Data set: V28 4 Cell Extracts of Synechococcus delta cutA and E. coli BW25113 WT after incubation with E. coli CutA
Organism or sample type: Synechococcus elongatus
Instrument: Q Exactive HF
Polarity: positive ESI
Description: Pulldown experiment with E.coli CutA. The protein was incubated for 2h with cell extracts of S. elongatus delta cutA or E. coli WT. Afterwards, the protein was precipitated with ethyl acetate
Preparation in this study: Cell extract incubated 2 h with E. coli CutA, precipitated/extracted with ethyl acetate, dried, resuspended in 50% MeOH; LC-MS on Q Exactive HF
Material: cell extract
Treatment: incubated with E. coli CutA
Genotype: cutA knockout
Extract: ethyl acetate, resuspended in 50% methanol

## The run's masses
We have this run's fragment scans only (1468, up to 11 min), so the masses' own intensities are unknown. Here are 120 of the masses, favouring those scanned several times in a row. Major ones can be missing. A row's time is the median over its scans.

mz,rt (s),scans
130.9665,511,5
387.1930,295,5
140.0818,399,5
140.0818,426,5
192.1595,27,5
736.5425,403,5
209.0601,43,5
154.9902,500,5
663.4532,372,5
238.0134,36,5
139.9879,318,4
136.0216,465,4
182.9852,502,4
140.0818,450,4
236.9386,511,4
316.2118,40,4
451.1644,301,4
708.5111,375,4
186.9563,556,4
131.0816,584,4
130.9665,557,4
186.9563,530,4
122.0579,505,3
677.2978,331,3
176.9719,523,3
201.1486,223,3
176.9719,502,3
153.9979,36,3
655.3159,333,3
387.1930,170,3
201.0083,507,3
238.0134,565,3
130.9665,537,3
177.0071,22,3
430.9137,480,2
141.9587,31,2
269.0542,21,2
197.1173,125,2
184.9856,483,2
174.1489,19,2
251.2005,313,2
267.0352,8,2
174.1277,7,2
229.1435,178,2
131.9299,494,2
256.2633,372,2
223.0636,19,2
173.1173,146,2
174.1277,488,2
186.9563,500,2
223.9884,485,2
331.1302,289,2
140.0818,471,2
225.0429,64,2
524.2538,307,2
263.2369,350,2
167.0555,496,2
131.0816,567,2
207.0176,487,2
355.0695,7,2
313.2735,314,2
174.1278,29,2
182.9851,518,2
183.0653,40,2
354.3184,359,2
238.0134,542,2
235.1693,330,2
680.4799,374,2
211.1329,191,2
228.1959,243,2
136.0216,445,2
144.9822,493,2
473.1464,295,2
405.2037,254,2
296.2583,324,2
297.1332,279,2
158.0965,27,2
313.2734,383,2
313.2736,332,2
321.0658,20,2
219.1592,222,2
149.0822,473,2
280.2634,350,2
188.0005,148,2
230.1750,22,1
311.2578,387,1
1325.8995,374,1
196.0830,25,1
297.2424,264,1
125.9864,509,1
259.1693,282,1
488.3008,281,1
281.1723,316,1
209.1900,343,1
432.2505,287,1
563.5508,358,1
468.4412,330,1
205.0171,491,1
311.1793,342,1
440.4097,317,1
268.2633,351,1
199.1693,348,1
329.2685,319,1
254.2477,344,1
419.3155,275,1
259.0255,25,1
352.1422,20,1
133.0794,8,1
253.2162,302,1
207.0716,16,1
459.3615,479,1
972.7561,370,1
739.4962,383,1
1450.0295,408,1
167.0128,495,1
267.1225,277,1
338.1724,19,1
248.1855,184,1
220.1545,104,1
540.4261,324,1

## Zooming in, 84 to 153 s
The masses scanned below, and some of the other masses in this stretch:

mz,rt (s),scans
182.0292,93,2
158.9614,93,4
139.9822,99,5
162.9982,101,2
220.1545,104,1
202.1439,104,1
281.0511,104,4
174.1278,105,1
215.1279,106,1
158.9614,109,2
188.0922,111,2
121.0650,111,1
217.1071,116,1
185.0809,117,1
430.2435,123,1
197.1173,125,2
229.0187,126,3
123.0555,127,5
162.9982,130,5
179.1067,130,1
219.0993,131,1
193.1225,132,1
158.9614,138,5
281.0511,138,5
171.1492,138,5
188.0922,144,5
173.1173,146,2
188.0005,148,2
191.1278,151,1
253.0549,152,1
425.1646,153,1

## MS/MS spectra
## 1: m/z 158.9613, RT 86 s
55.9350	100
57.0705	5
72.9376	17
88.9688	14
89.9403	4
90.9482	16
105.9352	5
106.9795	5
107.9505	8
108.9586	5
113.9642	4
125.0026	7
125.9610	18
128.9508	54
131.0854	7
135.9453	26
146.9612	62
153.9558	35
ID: Reads as salt cluster ion. Estimated probability 0.80.

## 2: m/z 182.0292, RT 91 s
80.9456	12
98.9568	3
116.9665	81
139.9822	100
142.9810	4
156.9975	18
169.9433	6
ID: Reads as inorganic or metal-containing ion. Estimated probability 0.80.

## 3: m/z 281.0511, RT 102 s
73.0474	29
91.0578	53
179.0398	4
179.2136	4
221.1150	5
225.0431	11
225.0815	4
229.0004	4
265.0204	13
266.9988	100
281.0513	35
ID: Reads as siloxane background ion. Estimated probability 0.95.

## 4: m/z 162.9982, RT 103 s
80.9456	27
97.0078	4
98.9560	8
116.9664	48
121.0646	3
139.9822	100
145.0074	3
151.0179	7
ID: Reads as inorganic or metal-containing ion. Estimated probability 0.80.

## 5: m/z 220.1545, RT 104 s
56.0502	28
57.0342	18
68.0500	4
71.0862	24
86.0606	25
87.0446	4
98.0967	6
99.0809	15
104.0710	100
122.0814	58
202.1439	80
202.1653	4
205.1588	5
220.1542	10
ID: Ion C10H22NO4+, likely [M+H]+ of C10H21NO4; structure open. Estimated probability 1.00. Likely class: Fatty Acyls.
Peaks: 220.1542 precursor | 202.1439 C10H20NO3+ loss of H2O | 122.0814 C4H12NO3+ loss of C6H10O | 104.0710 C4H10NO2+ | 99.0809 C6H11O+ | 98.0967 C6H12N+ | 87.0446 C4H7O2+ | 86.0606 C4H8NO+ | 71.0862 C5H11+ | 68.0500 C4H6N+ | 57.0342 C3H5O+ | 56.0502 C3H6N+
Structure candidates for C10H21NO4 [M+H]+, most likely first: 0.46 N-[1,3-dihydroxy-2-(hydroxymethyl)propan-2-yl]hexanamide, CCCCCC(=O)NC(CO)(CO)CO | 0.05 CCC(CO)(CO)NC(=O)C(C)C(C)O | 0.03 CCC(C)CC(=O)NC(CO)(CO)CO | 0.46 none of these

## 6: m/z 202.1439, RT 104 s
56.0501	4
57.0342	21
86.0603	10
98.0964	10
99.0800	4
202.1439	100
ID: Elutes with scan 5, and the two masses fit one molecule, C10H21NO4, as [M+H]+ there and [M+H-H2O]+ here. So this ion is probably C10H20NO3+.
Peaks: 202.1439 precursor | 99.0800 C6H11O+ | 98.0964 C6H12N+ | 86.0603 C4H8NO+ | 57.0342 C3H5O+ | 56.0501 C3H6N+
Structure candidates for C10H19NO3 [M+H]+, most likely first: 0.13 N-[2-(4-oxohexoxy)ethyl]acetamide, CCC(=O)CCCOCCNC(C)=O | 0.04 N-(1,3-dioxolan-2-ylmethyl)-1-(oxolan-2-yl)ethanamine, CC(NCC1OCCO1)C1CCCO1 | 0.83 none of these

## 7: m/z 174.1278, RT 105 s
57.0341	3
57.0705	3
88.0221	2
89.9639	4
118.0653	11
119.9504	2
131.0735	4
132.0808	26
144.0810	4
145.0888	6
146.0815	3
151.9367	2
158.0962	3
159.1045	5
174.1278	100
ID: Likely 2,2,4-Trimethyl-1,2-dihydroquinoline, CC1=CC(C)(C)Nc2ccccc21 (C12H15N, [M+H]+). Estimated probability 0.75.
Peaks: 174.1278 precursor | 159.1045 C11H13N+• | 158.0962 C11H12N+ loss of CH4 | 145.0888 C10H11N+• | 144.0810 C10H10N+ loss of C2H6 | 132.0808 C9H10N+ loss of C3H6 | 131.0735 C9H9N+• | 118.0653 C8H8N+ loss of C4H8 | 57.0705 C4H9+
Structure candidates for C12H15N [M+H]+, most likely first: 0.75 2,2,4-Trimethyl-1,2-dihydroquinoline, CC1=CC(C)(C)Nc2ccccc21 | 0.25 none of these

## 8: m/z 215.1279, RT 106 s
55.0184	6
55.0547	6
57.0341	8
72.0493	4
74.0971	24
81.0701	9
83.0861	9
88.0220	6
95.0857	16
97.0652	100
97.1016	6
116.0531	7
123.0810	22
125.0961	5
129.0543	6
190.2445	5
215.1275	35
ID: Composition C11H19O4+; not identified further. Estimated probability 0.99.
Peaks: 215.1275 precursor | 129.0543 C6H9O3+ loss of C5H10O | 125.0961 C8H13O+ loss of C3H6O3 | 123.0810 C8H11O+ loss of C3H8O3 | 97.1016 C7H13+ | 97.0652 C6H9O+ | 95.0857 C7H11+ | 83.0861 C6H11+ | 81.0701 C6H9+ | 57.0341 C3H5O+ | 55.0547 C4H7+ | 55.0184 C3H3O+

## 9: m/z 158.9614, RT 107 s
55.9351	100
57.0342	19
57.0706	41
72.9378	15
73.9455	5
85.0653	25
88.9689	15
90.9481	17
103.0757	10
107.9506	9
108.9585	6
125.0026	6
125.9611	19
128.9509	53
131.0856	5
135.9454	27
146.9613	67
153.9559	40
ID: Reads as salt cluster ion. Estimated probability 0.80.

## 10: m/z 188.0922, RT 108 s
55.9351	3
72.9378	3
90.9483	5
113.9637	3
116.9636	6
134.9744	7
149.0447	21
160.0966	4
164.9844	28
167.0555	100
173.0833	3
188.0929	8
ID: Reads as siloxane background ion. Estimated probability 0.95.

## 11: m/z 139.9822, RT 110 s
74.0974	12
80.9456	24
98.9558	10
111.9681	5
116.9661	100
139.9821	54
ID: Reads as inorganic or metal-containing ion. Estimated probability 0.80.

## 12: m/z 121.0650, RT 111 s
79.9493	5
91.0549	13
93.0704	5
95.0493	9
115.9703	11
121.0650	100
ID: Tentative composition C8H9O+. Estimated probability 0.90.
Peaks: 121.0650 precursor | 95.0493 C6H7O+ loss of C2H2 | 93.0704 C7H9+ loss of CO | 91.0549 C7H7+ loss of CH2O

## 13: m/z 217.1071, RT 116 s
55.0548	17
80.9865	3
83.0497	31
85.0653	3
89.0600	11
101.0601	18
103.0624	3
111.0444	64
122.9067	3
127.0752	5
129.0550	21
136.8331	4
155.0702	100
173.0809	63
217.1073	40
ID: Tentatively Lactone G (AA-DEG), O=C1CCCCC(=O)OCCOCCO1 (C10H16O5, [M+H]+). Estimated probability 0.61.
Peaks: 217.1073 precursor | 173.0809 C8H13O4+ loss of C2H4O | 155.0702 C8H11O3+ loss of C2H6O2 | 129.0550 C6H9O3+ loss of C4H8O2 | 127.0752 C7H11O2+ loss of C3H6O3 | 111.0444 C6H7O2+ | 101.0601 C5H9O2+ | 89.0600 C4H9O2+ | 83.0497 C5H7O+ | 55.0548 C4H7+
Structure candidates for C10H16O5 [M+H]+, most likely first: 0.61 Lactone G (AA-DEG), O=C1CCCCC(=O)OCCOCCO1 | 0.39 none of these

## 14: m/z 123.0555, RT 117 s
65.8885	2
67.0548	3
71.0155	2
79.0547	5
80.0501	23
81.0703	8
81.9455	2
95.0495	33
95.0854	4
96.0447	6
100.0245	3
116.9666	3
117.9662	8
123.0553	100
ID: Composition C6H7N2O+; not identified further.

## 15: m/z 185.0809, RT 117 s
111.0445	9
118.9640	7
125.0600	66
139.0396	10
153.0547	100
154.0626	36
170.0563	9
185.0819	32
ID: C9H12O4, seen as [M+H]+. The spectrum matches 3,4,5-Trimethoxyphenol, COc1cc(O)cc(OC)c1OC (MSI level 2). Belongs to Benzenoids > Phenols.
Peaks: 185.0819 precursor | 154.0626 C8H10O3+• | 153.0547 C8H9O3+ loss of CH4O | 139.0396 C7H7O3+ loss of C2H6O | 125.0600 C7H9O2+ loss of C2H4O2 | 111.0445 C6H7O2+ loss of C3H6O2

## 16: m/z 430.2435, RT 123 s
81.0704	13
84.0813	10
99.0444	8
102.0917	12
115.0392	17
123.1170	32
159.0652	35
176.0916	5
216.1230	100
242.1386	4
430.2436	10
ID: Composition C21H36NO8+; not identified further. Estimated probability 0.99. Likely class: Carboxylic acids and derivatives.
Peaks: 430.2436 precursor | 242.1386 C12H20NO4+ | 216.1230 C10H18NO4+ | 176.0916 C7H14NO4+ | 159.0652 C7H11O4+ | 123.1170 C9H15+ | 115.0392 C5H7O3+ | 102.0917 C5H12NO+ | 99.0444 C5H7O2+ | 84.0813 C5H10N+ | 81.0704 C6H9+

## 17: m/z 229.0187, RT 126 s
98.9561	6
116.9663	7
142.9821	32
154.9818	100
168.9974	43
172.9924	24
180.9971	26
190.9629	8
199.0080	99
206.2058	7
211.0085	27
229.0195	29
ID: Neutral losses: H2O to 211.0085, CH2O to 199.0080, C2H4O2 to 168.9974.

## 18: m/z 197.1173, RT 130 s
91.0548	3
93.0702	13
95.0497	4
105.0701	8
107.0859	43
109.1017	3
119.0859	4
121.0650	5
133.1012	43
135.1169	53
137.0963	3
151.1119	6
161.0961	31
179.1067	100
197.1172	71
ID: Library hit: Loliolide; C11H16O3; [M+H]+; CC1(C)CC(O)CC2(C)OC(=O)C=C12. No standard was run, so an isomer is possible. Class: Organoheterocyclic compounds / Benzofurans.
Peaks: 197.1172 precursor | 179.1067 C11H15O2+ loss of H2O | 161.0961 C11H13O+ loss of 2 H2O | 151.1119 C10H15O+ loss of CH2O2 | 137.0963 C9H13O+ loss of C2H4O2 | 135.1169 C10H15+ loss of CH2O3 | 133.1012 C10H13+ loss of CH2O2 + H2O | 121.0650 C8H9O+ loss of C3H8O2 | 119.0859 C9H11+ loss of C2H6O3 | 109.1017 C8H13+ loss of C3H4O3 | 107.0859 C8H11+ loss of C3H6O3 | 105.0701 C8H9+ loss of C3H8O3 | 95.0497 C6H7O+ | 93.0702 C7H9+ | 91.0548 C7H7+

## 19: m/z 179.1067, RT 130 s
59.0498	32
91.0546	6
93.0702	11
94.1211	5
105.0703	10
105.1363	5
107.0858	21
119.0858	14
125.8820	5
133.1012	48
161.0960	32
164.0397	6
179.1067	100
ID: Composition C11H15O2+; not identified further. A better scan would help confirm this. Estimated probability 0.98.
Peaks: 179.1067 precursor | 161.0960 C11H13O+ loss of H2O | 133.1012 C10H13+ loss of CH2O2 | 119.0858 C9H11+ loss of C2H4O2 | 107.0858 C8H11+ loss of C3H4O2 | 105.0703 C8H9+ loss of C3H6O2 | 93.0702 C7H9+ loss of C4H6O2 | 91.0546 C7H7+ loss of C4H8O2 | 59.0498 C3H7O+

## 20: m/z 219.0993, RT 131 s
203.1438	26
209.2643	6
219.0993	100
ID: Composition C11H16NaO3+; not identified further. Another ion of the same compound would help confirm this.

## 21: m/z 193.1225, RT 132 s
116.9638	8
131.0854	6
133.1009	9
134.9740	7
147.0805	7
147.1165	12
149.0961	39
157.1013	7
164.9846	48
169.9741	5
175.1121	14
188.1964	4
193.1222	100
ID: Composition C12H17O2+; not identified further. Estimated probability 1.00.
Peaks: 193.1222 precursor | 175.1121 C12H15O+ loss of H2O | 157.1013 C12H13+ loss of 2 H2O | 149.0961 C10H13O+ loss of C2H4O | 147.1165 C11H15+ loss of CH2O2 | 147.0805 C10H11O+ loss of C2H6O | 133.1009 C10H13+ loss of C2H4O2 | 131.0854 C10H11+ loss of C2H6O2
Structure candidates for C12H16O2 [M+H]+, most likely first: 0.23 Dimethylbenzylcarbinyl acetate, CC(=O)OC(C)(C)Cc1ccccc1 | 0.04 6-phenylhexanoic acid, O=C(O)CCCCCc1ccccc1 | 0.73 none of these

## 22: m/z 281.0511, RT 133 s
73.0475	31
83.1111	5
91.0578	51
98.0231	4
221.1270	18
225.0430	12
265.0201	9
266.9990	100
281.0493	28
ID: Reads as siloxane background ion. Estimated probability 0.95.

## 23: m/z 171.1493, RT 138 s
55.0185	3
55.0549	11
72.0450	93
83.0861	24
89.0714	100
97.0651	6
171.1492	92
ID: Ion C9H19N2O+, likely [M+H]+ of C9H18N2O; structure open. Estimated probability 0.90.
Peaks: 171.1492 precursor | 97.0651 C6H9O+ loss of C3H10N2 | 89.0714 C3H9N2O+ loss of C6H10 | 83.0861 C6H11+ loss of C3H8N2O | 72.0450 C3H6NO+ loss of C6H13N | 55.0549 C4H7+
Structure candidates for C9H18N2O [M+H]+, most likely first: 0.28 3-Cyclohexyl-1,1-dimethylurea, CN(C)C(=O)NC1CCCCC1 | 0.72 none of these

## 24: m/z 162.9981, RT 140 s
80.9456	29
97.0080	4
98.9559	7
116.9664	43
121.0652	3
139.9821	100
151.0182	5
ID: Reads as inorganic or metal-containing ion. Estimated probability 0.80.

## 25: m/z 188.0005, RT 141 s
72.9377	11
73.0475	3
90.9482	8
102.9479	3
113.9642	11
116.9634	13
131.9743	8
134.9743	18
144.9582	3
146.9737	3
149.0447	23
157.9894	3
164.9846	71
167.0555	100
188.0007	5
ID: Reads as inorganic or metal-containing ion. Estimated probability 0.80.

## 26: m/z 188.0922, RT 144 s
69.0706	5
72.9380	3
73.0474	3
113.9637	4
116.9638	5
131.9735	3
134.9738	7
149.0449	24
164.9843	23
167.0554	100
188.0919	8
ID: Reads as siloxane background ion. Estimated probability 0.95.

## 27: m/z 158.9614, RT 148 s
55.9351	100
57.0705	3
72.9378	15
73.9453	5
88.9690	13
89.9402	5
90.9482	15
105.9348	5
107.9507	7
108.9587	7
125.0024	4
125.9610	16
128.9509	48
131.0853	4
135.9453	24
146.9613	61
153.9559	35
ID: Reads as salt cluster ion. Estimated probability 0.80.

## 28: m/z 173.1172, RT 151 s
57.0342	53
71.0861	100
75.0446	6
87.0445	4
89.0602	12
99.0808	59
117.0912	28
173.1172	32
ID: Composition C9H17O3+; not identified further. Estimated probability 1.00.
Peaks: 173.1172 precursor | 117.0912 C6H13O2+ loss of C3H4O | 99.0808 C6H11O+ loss of C3H6O2 | 89.0602 C4H9O2+ loss of C5H8O | 87.0445 C4H7O2+ loss of C5H10O | 75.0446 C3H7O2+ loss of C6H10O | 71.0861 C5H11+ | 57.0342 C3H5O+
Structure candidates, most likely first: 0.28 [(2R)-2,3-dihydroxypropyl] hexanoate, CCCCCC(=O)OCC(O)CO as [M+H-H2O]+ | 0.07 oxiran-2-ylmethyl hexanoate, CCCCCC(=O)OCC1CO1 as [M+H]+ | 0.65 none of these

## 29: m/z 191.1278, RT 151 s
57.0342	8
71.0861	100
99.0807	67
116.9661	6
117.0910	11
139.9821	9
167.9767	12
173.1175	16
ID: Ion C9H19O4+, likely [M+H]+ of C9H18O4; structure open. Estimated probability 0.98.
Peaks: 173.1175 C9H17O3+ loss of H2O | 117.0910 C6H13O2+ loss of C3H6O2 | 99.0807 C6H11O+ loss of C3H8O3 | 71.0861 C5H11+ | 57.0342 C3H5O+
Structure candidates for C9H18O4 [M+H]+, most likely first: 0.49 [(2R)-2,3-dihydroxypropyl] hexanoate, CCCCCC(=O)OCC(O)CO | 0.51 none of these

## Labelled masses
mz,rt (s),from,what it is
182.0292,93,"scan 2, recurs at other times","probably an inorganic or metal-containing ion (perhaps background, or a peak's tail)"
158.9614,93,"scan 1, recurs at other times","probably a salt cluster ion (perhaps background, or a peak's tail)"
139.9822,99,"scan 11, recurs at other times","probably an inorganic or metal-containing ion (perhaps background, or a peak's tail)"
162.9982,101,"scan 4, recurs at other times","probably an inorganic or metal-containing ion (perhaps background, or a peak's tail)"
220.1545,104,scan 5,probably C10H21NO4 [M+H]+
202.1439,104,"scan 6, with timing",probably [M+H-H2O]+ of the molecule that gives 220.1545 (C10H21NO4)
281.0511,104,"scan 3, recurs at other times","probably a siloxane background ion (perhaps background, or a peak's tail)"
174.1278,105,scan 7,"likely 2,2,4-Trimethyl-1,2-dihydroquinoline, C12H15N [M+H]+, usually a lab contaminant"
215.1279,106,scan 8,C11H19O4+
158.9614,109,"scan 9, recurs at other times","probably a salt cluster ion (perhaps background, or a peak's tail)"
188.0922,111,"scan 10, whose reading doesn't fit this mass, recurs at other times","unassigned (perhaps background, or a peak's tail)"
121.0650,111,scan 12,tentatively C8H9O+
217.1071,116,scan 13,"tentatively Lactone G (AA-DEG), C10H16O5 [M+H]+, usually a lab contaminant"
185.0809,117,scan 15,"putatively 3,4,5-Trimethoxyphenol, C9H12O4 [M+H]+"
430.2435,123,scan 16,C21H36NO8+
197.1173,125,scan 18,"putatively Loliolide, C11H16O3 [M+H]+"
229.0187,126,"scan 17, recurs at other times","unassigned (perhaps background, or a peak's tail)"
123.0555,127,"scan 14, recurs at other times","probably C6H7N2O+ (perhaps background, or a peak's tail)"
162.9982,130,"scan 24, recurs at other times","probably an inorganic or metal-containing ion (perhaps background, or a peak's tail)"
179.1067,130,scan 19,probably C11H15O2+
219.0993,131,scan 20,probably C11H16NaO3+
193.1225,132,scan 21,C12H17O2+
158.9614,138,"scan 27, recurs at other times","probably a salt cluster ion (perhaps background, or a peak's tail)"
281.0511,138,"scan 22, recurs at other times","probably a siloxane background ion (perhaps background, or a peak's tail)"
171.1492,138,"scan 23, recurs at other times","probably C9H18N2O [M+H]+ (perhaps background, or a peak's tail)"
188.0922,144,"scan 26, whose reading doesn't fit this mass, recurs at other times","unassigned (perhaps background, or a peak's tail)"
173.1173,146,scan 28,C9H17O3+
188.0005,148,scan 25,probably an inorganic or metal-containing ion
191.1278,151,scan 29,probably C9H18O4 [M+H]+
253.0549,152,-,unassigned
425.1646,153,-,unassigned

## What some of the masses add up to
- At 104 s, 2 masses probably come from one molecule, C10H21NO4: 220.1545 [M+H]+ and 202.1439 [M+H-H2O]+.